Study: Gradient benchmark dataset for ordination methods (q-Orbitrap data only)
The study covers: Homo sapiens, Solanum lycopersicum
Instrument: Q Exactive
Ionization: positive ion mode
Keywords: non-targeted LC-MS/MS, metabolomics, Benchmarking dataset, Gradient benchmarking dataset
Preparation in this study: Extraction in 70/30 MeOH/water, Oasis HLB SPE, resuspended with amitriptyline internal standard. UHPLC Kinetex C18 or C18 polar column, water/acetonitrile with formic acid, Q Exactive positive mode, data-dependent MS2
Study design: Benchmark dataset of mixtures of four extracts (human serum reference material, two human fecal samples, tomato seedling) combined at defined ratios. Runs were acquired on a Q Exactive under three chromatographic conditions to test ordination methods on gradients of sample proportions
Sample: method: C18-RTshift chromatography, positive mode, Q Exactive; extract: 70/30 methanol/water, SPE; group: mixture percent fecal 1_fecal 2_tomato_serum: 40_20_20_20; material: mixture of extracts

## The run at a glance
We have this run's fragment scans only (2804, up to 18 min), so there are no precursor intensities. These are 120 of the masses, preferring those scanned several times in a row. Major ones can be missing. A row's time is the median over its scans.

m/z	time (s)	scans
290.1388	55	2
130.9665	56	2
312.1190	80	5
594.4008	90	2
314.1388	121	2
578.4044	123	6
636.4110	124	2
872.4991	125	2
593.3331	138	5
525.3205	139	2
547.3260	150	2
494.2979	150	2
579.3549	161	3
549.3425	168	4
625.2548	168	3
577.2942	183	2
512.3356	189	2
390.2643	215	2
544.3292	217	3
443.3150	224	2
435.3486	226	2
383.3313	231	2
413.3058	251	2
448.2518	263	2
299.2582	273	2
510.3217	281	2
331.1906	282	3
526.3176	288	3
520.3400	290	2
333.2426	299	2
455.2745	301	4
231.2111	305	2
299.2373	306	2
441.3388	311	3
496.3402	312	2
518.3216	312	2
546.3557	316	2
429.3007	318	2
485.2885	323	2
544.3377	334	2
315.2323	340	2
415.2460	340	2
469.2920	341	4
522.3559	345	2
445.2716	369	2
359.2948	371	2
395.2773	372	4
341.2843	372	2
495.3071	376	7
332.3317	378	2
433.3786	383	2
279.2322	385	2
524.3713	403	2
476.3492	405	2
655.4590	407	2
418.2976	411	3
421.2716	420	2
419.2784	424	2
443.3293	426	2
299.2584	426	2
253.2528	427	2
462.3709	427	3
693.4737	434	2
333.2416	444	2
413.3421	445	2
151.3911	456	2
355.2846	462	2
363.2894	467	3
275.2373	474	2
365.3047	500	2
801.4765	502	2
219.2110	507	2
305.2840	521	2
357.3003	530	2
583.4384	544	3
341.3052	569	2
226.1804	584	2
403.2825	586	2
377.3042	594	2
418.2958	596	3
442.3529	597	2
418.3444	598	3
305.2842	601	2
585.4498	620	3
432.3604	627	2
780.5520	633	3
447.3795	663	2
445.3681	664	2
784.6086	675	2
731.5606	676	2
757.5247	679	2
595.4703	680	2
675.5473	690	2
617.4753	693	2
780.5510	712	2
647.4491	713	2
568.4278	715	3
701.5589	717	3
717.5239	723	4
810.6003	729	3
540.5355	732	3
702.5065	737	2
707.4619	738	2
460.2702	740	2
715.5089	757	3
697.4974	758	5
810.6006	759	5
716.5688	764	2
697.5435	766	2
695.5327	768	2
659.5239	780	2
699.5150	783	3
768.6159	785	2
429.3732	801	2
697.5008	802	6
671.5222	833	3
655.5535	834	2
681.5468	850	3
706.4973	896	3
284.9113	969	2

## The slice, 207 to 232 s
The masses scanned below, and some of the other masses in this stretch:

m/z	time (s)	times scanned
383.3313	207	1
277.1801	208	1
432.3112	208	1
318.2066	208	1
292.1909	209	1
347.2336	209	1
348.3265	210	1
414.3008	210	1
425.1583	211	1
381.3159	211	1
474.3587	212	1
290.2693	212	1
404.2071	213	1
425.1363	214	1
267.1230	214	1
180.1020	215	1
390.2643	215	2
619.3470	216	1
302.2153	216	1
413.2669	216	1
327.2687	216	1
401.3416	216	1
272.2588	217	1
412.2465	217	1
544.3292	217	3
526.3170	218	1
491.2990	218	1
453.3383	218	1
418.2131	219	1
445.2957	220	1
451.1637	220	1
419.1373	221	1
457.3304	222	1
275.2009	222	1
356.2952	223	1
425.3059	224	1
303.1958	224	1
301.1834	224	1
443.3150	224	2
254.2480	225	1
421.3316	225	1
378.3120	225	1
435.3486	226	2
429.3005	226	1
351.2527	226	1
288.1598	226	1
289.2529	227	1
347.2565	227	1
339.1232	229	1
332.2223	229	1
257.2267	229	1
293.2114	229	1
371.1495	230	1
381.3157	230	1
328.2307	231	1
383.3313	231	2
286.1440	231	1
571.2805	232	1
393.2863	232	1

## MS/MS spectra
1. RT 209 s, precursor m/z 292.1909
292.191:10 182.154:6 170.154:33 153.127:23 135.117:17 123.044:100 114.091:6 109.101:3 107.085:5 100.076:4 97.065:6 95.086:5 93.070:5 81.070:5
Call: [M+H]+ of C17H25NO3; a weak lead is N-[(3,4-dihydroxyphenyl)methyl]-8-methylnon-6-enamide, CC(C)C=CCCCCC(=O)NCc1ccc(O)c(O)c1 or something close to it. (p = 0.52).
Candidates for C17H25NO3 [M+H]+, with the chance of each:
N-[(3,4-dihydroxyphenyl)methyl]-8-methylnon-6-enamide, CC(C)C=CCCCCC(=O)NCc1ccc(O)c(O)c1: 0.37
other: 0.63
Peak formulas, by exact mass:
81.070 C6H9+
93.070 C7H9+
95.086 C7H11+
97.065 C6H9O+
100.076 C5H10NO+
107.085 C8H11+
114.091 C6H12NO+
123.044 C7H7O2+
153.127 C10H17O+
170.154 C10H20NO+
182.154 C11H20NO+
292.191 C17H26NO3+ (precursor)

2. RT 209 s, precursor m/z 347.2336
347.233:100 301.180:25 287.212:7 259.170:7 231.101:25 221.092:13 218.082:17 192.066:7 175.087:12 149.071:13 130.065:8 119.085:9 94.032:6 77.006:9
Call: Ion C20H31N2O3+, likely [M+H]+ of C20H30N2O3; structure open. This scan alone may not settle the call. (p = 0.80).
Peak formulas, by exact mass:
119.085 C9H11+
130.065 C9H8N+
149.071 C8H9N2O+
175.087 C10H11N2O+
192.066 C10H10NO3+
218.082 C12H12NO3+
221.092 C11H13N2O3+
231.101 C14H15O3+
259.170 C17H23O2+ (loss of C3H8N2O)
287.212 C18H27N2O+ (loss of C2H4O2)
301.180 C19H25O3+ (loss of CH6N2)
347.233 C20H31N2O3+ (precursor)

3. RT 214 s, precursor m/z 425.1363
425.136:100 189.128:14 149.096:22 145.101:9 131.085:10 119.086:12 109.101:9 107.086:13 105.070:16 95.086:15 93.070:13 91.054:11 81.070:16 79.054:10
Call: Ion C22H26KO6+, likely [M+K]+ of C22H26O6; structure open. This ion alone may not settle the call. (p = 0.81).
Peak formulas, by exact mass:
79.054 C6H7+
81.070 C6H9+
91.054 C7H7+
93.070 C7H9+
95.086 C7H11+
105.070 C8H9+
107.086 C8H11+
109.101 C8H13+
119.086 C9H11+
131.085 C10H11+
145.101 C11H13+
149.096 C10H13O+
189.128 C13H17O+
425.136 C22H26KO6+ (precursor)

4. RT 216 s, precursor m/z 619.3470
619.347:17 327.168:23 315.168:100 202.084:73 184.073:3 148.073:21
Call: [M+Na]+ of C33H48N4O6; a weak lead is Stercobilinogen, CCC1C(=O)NC(Cc2[nH]c(Cc3[nH]c(CC4NC(=O)C(C)C4CC)c(C)c3CCC(=O)O)c(CCC(=O)O)c2C)C1C or something close to it. (p = 0.52).
Candidates for C33H48N4O6 [M+Na]+, with the chance of each:
Stercobilinogen, CCC1C(=O)NC(Cc2[nH]c(Cc3[nH]c(CC4NC(=O)C(C)C4CC)c(C)c3CCC(=O)O)c(CCC(=O)O)c2C)C1C: 0.45
other: 0.55
Peak formulas, by exact mass:
148.073 C7H11NNaO+
202.084 C10H13NNaO2+
315.168 C16H24N2NaO3+
327.168 C17H24N2NaO3+
619.347 C33H48N4NaO6+ (precursor)

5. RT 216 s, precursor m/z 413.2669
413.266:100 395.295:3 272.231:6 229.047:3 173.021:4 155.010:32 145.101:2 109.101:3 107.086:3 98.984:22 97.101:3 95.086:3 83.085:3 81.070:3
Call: Best ion formula, uncertain: C24H38NaO4+. This scan alone may not settle the call. (p = 0.72).
Peak formulas, by exact mass:
81.070 C6H9+
83.085 C6H11+
95.086 C7H11+
97.101 C7H13+
107.086 C8H11+
109.101 C8H13+
145.101 C11H13+
173.021 C8H6NaO3+
229.047 C11H10NaO4+
413.266 C24H38NaO4+ (precursor)

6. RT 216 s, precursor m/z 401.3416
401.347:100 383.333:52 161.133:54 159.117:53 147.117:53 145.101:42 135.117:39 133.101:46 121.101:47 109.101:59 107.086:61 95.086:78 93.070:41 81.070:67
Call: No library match. No formula scored well. By mass alone: 161.133 C12H17+, 159.117 C12H15+, 147.117 C11H15+, 145.101 C11H13+, 109.101 C8H13+, 107.086 C8H11+, 95.086 C7H11+, 93.070 C7H9+, 81.070 C6H9+.

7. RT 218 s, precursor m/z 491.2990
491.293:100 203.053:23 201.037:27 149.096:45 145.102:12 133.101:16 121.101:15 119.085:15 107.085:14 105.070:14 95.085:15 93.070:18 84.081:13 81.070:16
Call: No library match. No formula scored well. By mass alone: 149.096 C10H13O+, 145.102 C11H13+, 119.085 C9H11+, 107.085 C8H11+, 105.070 C8H9+, 95.085 C7H11+, 93.070 C7H9+, 84.081 C5H10N+, 81.070 C6H9+. Commonly read as 84.081 (lysine or pipecolate immonium), though other structures fit.

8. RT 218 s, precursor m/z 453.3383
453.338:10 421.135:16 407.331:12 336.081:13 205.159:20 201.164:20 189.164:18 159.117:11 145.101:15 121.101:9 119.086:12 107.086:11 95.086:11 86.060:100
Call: The ion is C30H45O3+. (p = 0.99).
Peak formulas, by exact mass:
95.086 C7H11+
107.086 C8H11+
119.086 C9H11+
145.101 C11H13+
159.117 C12H15+
189.164 C14H21+
201.164 C15H21+
205.159 C14H21O+
407.331 C29H43O+ (loss of CH2O2)
453.338 C30H45O3+ (precursor)

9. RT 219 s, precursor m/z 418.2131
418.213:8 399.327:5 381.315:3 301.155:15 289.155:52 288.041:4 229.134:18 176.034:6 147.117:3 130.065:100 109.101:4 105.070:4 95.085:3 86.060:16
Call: Ion C25H28N3O3+, likely [M+H]+ of C25H27N3O3; structure open. (p = 0.83).
Peak formulas, by exact mass:
86.060 C4H8NO+
109.101 C8H13+
130.065 C9H8N+
176.034 C9H6NO3+
229.134 C14H17N2O+
289.155 C16H21N2O3+
301.155 C17H21N2O3+
418.213 C25H28N3O3+ (precursor)

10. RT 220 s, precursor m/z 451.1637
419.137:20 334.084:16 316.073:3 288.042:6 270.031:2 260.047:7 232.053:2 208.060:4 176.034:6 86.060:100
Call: Ion C22H28ClN2O6+, likely [M+H]+ of C22H27ClN2O6; structure open. (p = 0.99).
Candidates for C22H27ClN2O6 [M+H]+, with the chance of each:
CCOC(=O)C1=C(COCCNC(C)=O)N=C(C)C(C(=O)OC)C1c1ccccc1Cl (in silico): 0.22
other: 0.78
Peak formulas, by exact mass:
86.060 C4H8NO+
176.034 C9H6NO3+
260.047 C14H11ClNO2+
288.042 C15H11ClNO3+
334.084 C17H17ClNO4+
419.137 C21H24ClN2O5+ (loss of CH4O)

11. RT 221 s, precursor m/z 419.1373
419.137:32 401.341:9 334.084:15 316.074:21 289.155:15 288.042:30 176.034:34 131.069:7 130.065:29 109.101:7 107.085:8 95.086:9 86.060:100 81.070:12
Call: Best ion formula, uncertain: C21H24ClN2O5+. (p = 0.90).
Peak formulas, by exact mass:
81.070 C6H9+
86.060 C4H8NO+
95.086 C7H11+
107.085 C8H11+
109.101 C8H13+
130.065 C9H8N+
176.034 C9H6NO3+
288.042 C15H11ClNO3+
289.155 C16H21N2O3+
316.074 C17H15ClNO3+
334.084 C17H17ClNO4+ (loss of C4H7NO)
419.137 C21H24ClN2O5+ (precursor)

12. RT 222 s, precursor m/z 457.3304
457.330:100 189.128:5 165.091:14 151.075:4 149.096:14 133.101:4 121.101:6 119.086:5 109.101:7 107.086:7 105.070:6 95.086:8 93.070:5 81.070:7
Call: Best ion formula, uncertain: C27H46NaO4+. This ion alone may not settle the call. (p = 0.90).
Peak formulas, by exact mass:
81.070 C6H9+
93.070 C7H9+
95.086 C7H11+
105.070 C8H9+
107.086 C8H11+
109.101 C8H13+
119.086 C9H11+
149.096 C10H13O+
151.075 C9H11O2+
165.091 C10H13O2+
189.128 C13H17O+
457.330 C27H46NaO4+ (precursor)

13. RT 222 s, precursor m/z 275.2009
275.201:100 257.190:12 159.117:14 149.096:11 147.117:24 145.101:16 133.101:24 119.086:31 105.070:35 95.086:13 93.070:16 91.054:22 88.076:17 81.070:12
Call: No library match. No formula scored well. Precursor loses H2O to 257.190. By mass alone: 159.117 C12H15+, 149.096 C10H13O+, 147.117 C11H15+, 145.101 C11H13+, 119.086 C9H11+, 105.070 C8H9+, 95.086 C7H11+, 93.070 C7H9+, 91.054 C7H7+, 81.070 C6H9+. Commonly read as 91.054 (benzyl or tropylium), though other structures fit.

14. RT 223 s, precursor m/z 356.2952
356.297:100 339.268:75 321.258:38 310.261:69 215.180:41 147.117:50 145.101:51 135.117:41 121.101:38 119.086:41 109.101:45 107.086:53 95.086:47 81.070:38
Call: Best ion formula, uncertain: C24H38NO+. (p = 0.68).
Candidates, with the chance of each:
CC(CCC(N)=O)C1CCC2C3CCC4CC(O)CCC4(C)C3CC(O)C12C as [M+H-2H2O]+: 0.25
CC(CCC(N)=O)C1CCC2C3CC=C4CC(O)CCC4(C)C3CCC12C as [M+H-H2O]+: 0.03
other: 0.72
Peak formulas, by exact mass:
81.070 C6H9+
95.086 C7H11+
107.086 C8H11+
109.101 C8H13+
119.086 C9H11+
145.101 C11H13+
147.117 C11H15+
215.180 C16H23+
321.258 C24H33+ (loss of H2O + NH3)
339.268 C24H35O+ (loss of NH3)
356.297 C24H38NO+ (precursor)

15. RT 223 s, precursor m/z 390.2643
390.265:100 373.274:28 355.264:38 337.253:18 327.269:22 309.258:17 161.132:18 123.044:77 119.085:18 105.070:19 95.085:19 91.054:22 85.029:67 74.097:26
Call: The ion is C23H36NO4+. This scan alone may not settle the call. (p = 0.95).
Peak formulas, by exact mass:
74.097 C4H12N+
85.029 C4H5O2+
91.054 C7H7+
95.085 C7H11+
105.070 C8H9+
119.085 C9H11+
123.044 C7H7O2+
161.132 C12H17+
390.265 C23H36NO4+ (precursor)

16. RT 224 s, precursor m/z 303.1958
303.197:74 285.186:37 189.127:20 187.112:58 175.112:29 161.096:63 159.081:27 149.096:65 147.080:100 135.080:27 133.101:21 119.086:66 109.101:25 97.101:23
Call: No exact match. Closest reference: FA 18:4;O ([M+H-H2O]+ 275.2006), shifted by +27.9949 (+CO). That gives C19H27O3+. The link is tentative.
Peak formulas, by exact mass:
97.101 C7H13+
109.101 C8H13+
119.086 C9H11+
135.080 C9H11O+
147.080 C10H11O+
149.096 C10H13O+
159.081 C11H11O+
161.096 C11H13O+
175.112 C12H15O+
187.112 C13H15O+
189.127 C13H17O+
303.197 C19H27O3+ (precursor)

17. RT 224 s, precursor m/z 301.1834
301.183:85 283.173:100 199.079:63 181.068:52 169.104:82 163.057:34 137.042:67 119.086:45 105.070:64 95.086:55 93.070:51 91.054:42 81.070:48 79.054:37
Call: Precursor ion composition C16H29O3S+; no structure assigned.
Peak formulas, by exact mass:
79.054 C6H7+
81.070 C6H9+
91.054 C7H7+
93.070 C7H9+
95.086 C7H11+
105.070 C8H9+
119.086 C9H11+
137.042 C8H9S+
163.057 C10H11S+
169.104 C10H17S+
199.079 C10H15O2S+
283.173 C16H27O2S+ (loss of H2O)
301.183 C16H29O3S+ (precursor)

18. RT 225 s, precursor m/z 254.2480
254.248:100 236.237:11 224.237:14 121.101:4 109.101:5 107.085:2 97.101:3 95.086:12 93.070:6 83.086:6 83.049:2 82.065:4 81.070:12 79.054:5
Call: The ion is C16H32NO+. (p = 0.99).
Peak formulas, by exact mass:
79.054 C6H7+
81.070 C6H9+
82.065 C5H8N+
83.049 C5H7O+
83.086 C6H11+
93.070 C7H9+
95.086 C7H11+
97.101 C7H13+
107.085 C8H11+
109.101 C8H13+
224.237 C15H30N+ (loss of CH2O)
236.237 C16H30N+ (loss of H2O)
254.248 C16H32NO+ (precursor)

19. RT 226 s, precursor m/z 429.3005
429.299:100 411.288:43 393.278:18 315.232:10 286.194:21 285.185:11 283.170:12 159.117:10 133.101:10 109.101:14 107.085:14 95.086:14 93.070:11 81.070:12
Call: The ion is C27H41O4+. (p = 1.00).
Peak formulas, by exact mass:
81.070 C6H9+
93.070 C7H9+
95.086 C7H11+
107.085 C8H11+
109.101 C8H13+
159.117 C12H15+
283.170 C19H23O2+
285.185 C19H25O2+
286.194 C19H26O2+•
315.232 C21H31O2+
393.278 C27H37O2+ (loss of 2 H2O)
429.299 C27H41O4+ (precursor)

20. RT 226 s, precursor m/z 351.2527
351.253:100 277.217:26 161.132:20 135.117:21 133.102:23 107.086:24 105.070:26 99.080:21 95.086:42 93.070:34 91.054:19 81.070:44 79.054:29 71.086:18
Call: The ion is C21H35O4+. (p = 1.00).
Peak formulas, by exact mass:
71.086 C5H11+
79.054 C6H7+
81.070 C6H9+
91.054 C7H7+
93.070 C7H9+
95.086 C7H11+
99.080 C6H11O+
105.070 C8H9+
107.086 C8H11+
161.132 C12H17+
351.253 C21H35O4+ (precursor)

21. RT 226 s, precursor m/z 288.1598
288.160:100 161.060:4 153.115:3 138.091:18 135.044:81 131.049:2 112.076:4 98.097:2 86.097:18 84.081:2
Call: Ion C17H22NO3+, likely [M+H]+ of C17H21NO3; structure open. (p = 1.00).
Peak formulas, by exact mass:
86.097 C5H12N+
112.076 C6H10NO+
135.044 C8H7O2+
138.091 C8H12NO+
161.060 C10H9O2+
288.160 C17H22NO3+ (precursor)

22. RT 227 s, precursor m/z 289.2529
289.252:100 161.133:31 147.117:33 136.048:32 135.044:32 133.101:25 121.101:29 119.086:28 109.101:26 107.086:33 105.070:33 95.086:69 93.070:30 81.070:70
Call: The ion is best explained as C20H33O+.
Peak formulas, by exact mass:
81.070 C6H9+
93.070 C7H9+
95.086 C7H11+
105.070 C8H9+
107.086 C8H11+
109.101 C8H13+
119.086 C9H11+
147.117 C11H15+
161.133 C12H17+
289.252 C20H33O+ (precursor)

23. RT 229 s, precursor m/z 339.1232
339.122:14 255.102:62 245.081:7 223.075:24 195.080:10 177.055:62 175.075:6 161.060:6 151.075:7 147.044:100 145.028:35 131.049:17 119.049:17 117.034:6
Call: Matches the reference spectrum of Demethoxycurcumin. Formula C20H18O5, ion [M+H]+, structure COc1cc(C=CC(=O)CC(=O)C=Cc2ccc(O)cc2)ccc1O.
Peak formulas, by exact mass:
117.034 C8H5O+
119.049 C8H7O+ from *C=Cc1ccc(O)cc1
131.049 C9H7O+
145.028 C9H5O2+
147.044 C9H7O2+ coumaroyl acylium
151.075 C9H11O2+
161.060 C10H9O2+ from *CC(=O)C=Cc1ccc(O)cc1
175.075 C11H11O2+
177.055 C10H9O3+ feruloyl acylium
195.080 C14H11O+
223.075 C15H11O2+
245.081 C14H13O4+ from *C=CC(=O)CC(=O)C=Cc1ccc(O)c(OC)c1
255.102 C16H15O3+ (loss of C4H4O2)
339.122 C20H19O5+ (precursor)

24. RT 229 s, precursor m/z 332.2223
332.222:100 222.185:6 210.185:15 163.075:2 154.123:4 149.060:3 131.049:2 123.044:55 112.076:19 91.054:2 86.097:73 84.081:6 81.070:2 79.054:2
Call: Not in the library, but it fragments like Piperolein B (O=C(CCCCCCC=Cc1ccc2c(c1)OCO2)N1CCCCC1) offset by -12.0000 = -C. Ion C20H30NO3+, neutral C20H29NO3. The formula is firmer than the structure.
Peak formulas, by exact mass:
79.054 C6H7+
84.081 C5H10N+
86.097 C5H12N+
91.054 C7H7+
112.076 C6H10NO+
123.044 C7H7O2+
131.049 C9H7O+
149.060 C9H9O2+
154.123 C9H16NO+
163.075 C10H11O2+
210.185 C13H24NO+
222.185 C14H24NO+
332.222 C20H30NO3+ (precursor)

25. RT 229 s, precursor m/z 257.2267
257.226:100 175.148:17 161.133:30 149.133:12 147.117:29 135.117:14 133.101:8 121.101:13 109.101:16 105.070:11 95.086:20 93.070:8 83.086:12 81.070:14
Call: The ion is C19H29+. (p = 1.00).
Candidates, with the chance of each:
Androstane-3,17-diol, CC12CCC3C(CCC4CC(O)CCC43C)C1CCC2O as [M+H-2H2O]+: 0.08
CC12CCCC1C1CC=C3CC(O)CCC3(C)C1CC2 as [M+H-H2O]+: 0.08
CC12CCCC=C1CCC1C2CCC2(C)C(O)CCC12 as [M+H-H2O]+: 0.08
other: 0.76
Peak formulas, by exact mass:
81.070 C6H9+
83.086 C6H11+
93.070 C7H9+
95.086 C7H11+
105.070 C8H9+
109.101 C8H13+
147.117 C11H15+
149.133 C11H17+
161.133 C12H17+ (loss of C7H12)
175.148 C13H19+ (loss of C6H10)
257.226 C19H29+ (precursor)

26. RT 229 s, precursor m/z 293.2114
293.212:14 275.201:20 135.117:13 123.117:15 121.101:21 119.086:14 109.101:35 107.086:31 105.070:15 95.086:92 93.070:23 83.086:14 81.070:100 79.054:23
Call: The ion is C18H29O3+. (p = 1.00).
Peak formulas, by exact mass:
79.054 C6H7+
81.070 C6H9+
83.086 C6H11+
93.070 C7H9+
95.086 C7H11+
105.070 C8H9+
107.086 C8H11+
109.101 C8H13+
119.086 C9H11+
275.201 C18H27O2+ (loss of H2O)
293.212 C18H29O3+ (precursor)

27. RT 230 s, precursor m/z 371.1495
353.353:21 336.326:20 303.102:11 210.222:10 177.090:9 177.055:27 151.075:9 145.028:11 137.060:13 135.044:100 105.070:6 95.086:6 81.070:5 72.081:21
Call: The ion is C21H23O6+. (p = 1.00).
Peak formulas, by exact mass:
81.070 C6H9+
95.086 C7H11+
105.070 C8H9+
135.044 C8H7O2+
137.060 C8H9O2+
145.028 C9H5O2+
151.075 C9H11O2+
177.055 C10H9O3+
177.090 C11H13O2+
303.102 C20H15O3+

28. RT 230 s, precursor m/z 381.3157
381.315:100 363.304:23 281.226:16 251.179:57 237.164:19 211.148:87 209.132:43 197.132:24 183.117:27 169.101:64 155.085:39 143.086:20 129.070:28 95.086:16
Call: The ion is C27H41O+. (p = 1.00).
Peak formulas, by exact mass:
95.086 C7H11+
129.070 C10H9+
143.086 C11H11+
155.085 C12H11+
169.101 C13H13+
183.117 C14H15+
197.132 C15H17+
209.132 C16H17+
211.148 C16H19+
237.164 C18H21+
251.179 C19H23+
281.226 C21H29+
363.304 C27H39+ (loss of H2O)
381.315 C27H41O+ (precursor)

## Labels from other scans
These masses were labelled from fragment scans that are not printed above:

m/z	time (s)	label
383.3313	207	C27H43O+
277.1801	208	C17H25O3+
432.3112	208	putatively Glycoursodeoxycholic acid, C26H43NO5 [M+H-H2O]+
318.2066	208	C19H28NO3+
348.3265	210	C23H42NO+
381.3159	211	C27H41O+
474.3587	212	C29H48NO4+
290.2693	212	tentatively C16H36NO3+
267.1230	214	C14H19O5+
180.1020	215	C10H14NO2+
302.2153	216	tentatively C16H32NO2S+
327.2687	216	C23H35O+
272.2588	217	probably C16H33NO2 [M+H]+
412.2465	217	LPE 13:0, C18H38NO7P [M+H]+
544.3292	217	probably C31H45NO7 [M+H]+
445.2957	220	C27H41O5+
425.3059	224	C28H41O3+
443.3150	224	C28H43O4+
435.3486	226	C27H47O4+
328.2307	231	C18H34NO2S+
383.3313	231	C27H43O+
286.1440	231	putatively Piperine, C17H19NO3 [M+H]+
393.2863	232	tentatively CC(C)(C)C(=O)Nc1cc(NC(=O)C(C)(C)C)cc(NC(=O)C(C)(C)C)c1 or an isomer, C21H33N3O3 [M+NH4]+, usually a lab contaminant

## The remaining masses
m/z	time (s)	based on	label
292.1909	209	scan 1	tentatively N-[(3,4-dihydroxyphenyl)methyl]-8-methylnon-6-enamide or an isomer, C17H25NO3 [M+H]+
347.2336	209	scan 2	probably C20H30N2O3 [M+H]+
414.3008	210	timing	probably [M+H-2H2O]+ of the molecule that gives 432.3112 (putatively Glycoursodeoxycholic acid)
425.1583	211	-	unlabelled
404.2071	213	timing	probably [M+NH4]+ of the molecule that gives 425.1363 (C22H26O6)
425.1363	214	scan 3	probably C22H26O6 [M+K]+
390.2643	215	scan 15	probably C23H36NO4+
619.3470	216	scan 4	tentatively Stercobilinogen or an isomer, C33H48N4O6 [M+Na]+
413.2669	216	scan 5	tentatively C24H38NaO4+
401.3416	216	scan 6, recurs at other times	unlabelled (perhaps background, or a peak's tail)
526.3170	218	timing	probably [M+H-H2O]+ of the molecule that gives 544.3292 (C31H45NO7)
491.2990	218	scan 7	unlabelled
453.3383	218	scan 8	C30H45O3+
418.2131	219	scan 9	probably C25H27N3O3 [M+H]+
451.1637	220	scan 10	probably C22H27ClN2O6 [M+H]+
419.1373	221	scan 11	tentatively C21H24ClN2O5+
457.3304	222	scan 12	tentatively C27H46NaO4+
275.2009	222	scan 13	unlabelled
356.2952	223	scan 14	tentatively C24H38NO+
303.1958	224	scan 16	C19H27O3+
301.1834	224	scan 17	C16H29O3S+
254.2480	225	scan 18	C16H32NO+
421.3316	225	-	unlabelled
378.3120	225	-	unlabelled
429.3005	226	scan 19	C27H41O4+
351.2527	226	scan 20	C21H35O4+
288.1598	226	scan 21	probably C17H21NO3 [M+H]+
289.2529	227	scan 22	C20H33O+
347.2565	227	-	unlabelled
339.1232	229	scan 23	putatively Demethoxycurcumin, C20H18O5 [M+H]+
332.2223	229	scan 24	C20H30NO3+
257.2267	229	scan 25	C19H29+
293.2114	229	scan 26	C18H29O3+
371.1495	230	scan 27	C21H23O6+
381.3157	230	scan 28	C27H41O+
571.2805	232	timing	probably [2M+H]+ of the molecule that gives 286.1440 (putatively Piperine)

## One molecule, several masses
- At 208 s, 2 masses probably come from one molecule, putatively Glycoursodeoxycholic acid (C26H43NO5): 432.3112 [M+H-H2O]+ and 414.3008 [M+H-2H2O]+.
- At 214 s, 2 masses probably come from one molecule, C22H26O6: 425.1363 [M+K]+ and 404.2071 [M+NH4]+.
- At 217 s, 2 masses probably come from one molecule, C31H45NO7: 544.3292 [M+H]+ and 526.3170 [M+H-H2O]+.
- At 231 s, 2 masses probably come from one molecule, putatively Piperine (C17H19NO3): 286.1440 [M+H]+ and 571.2805 [2M+H]+.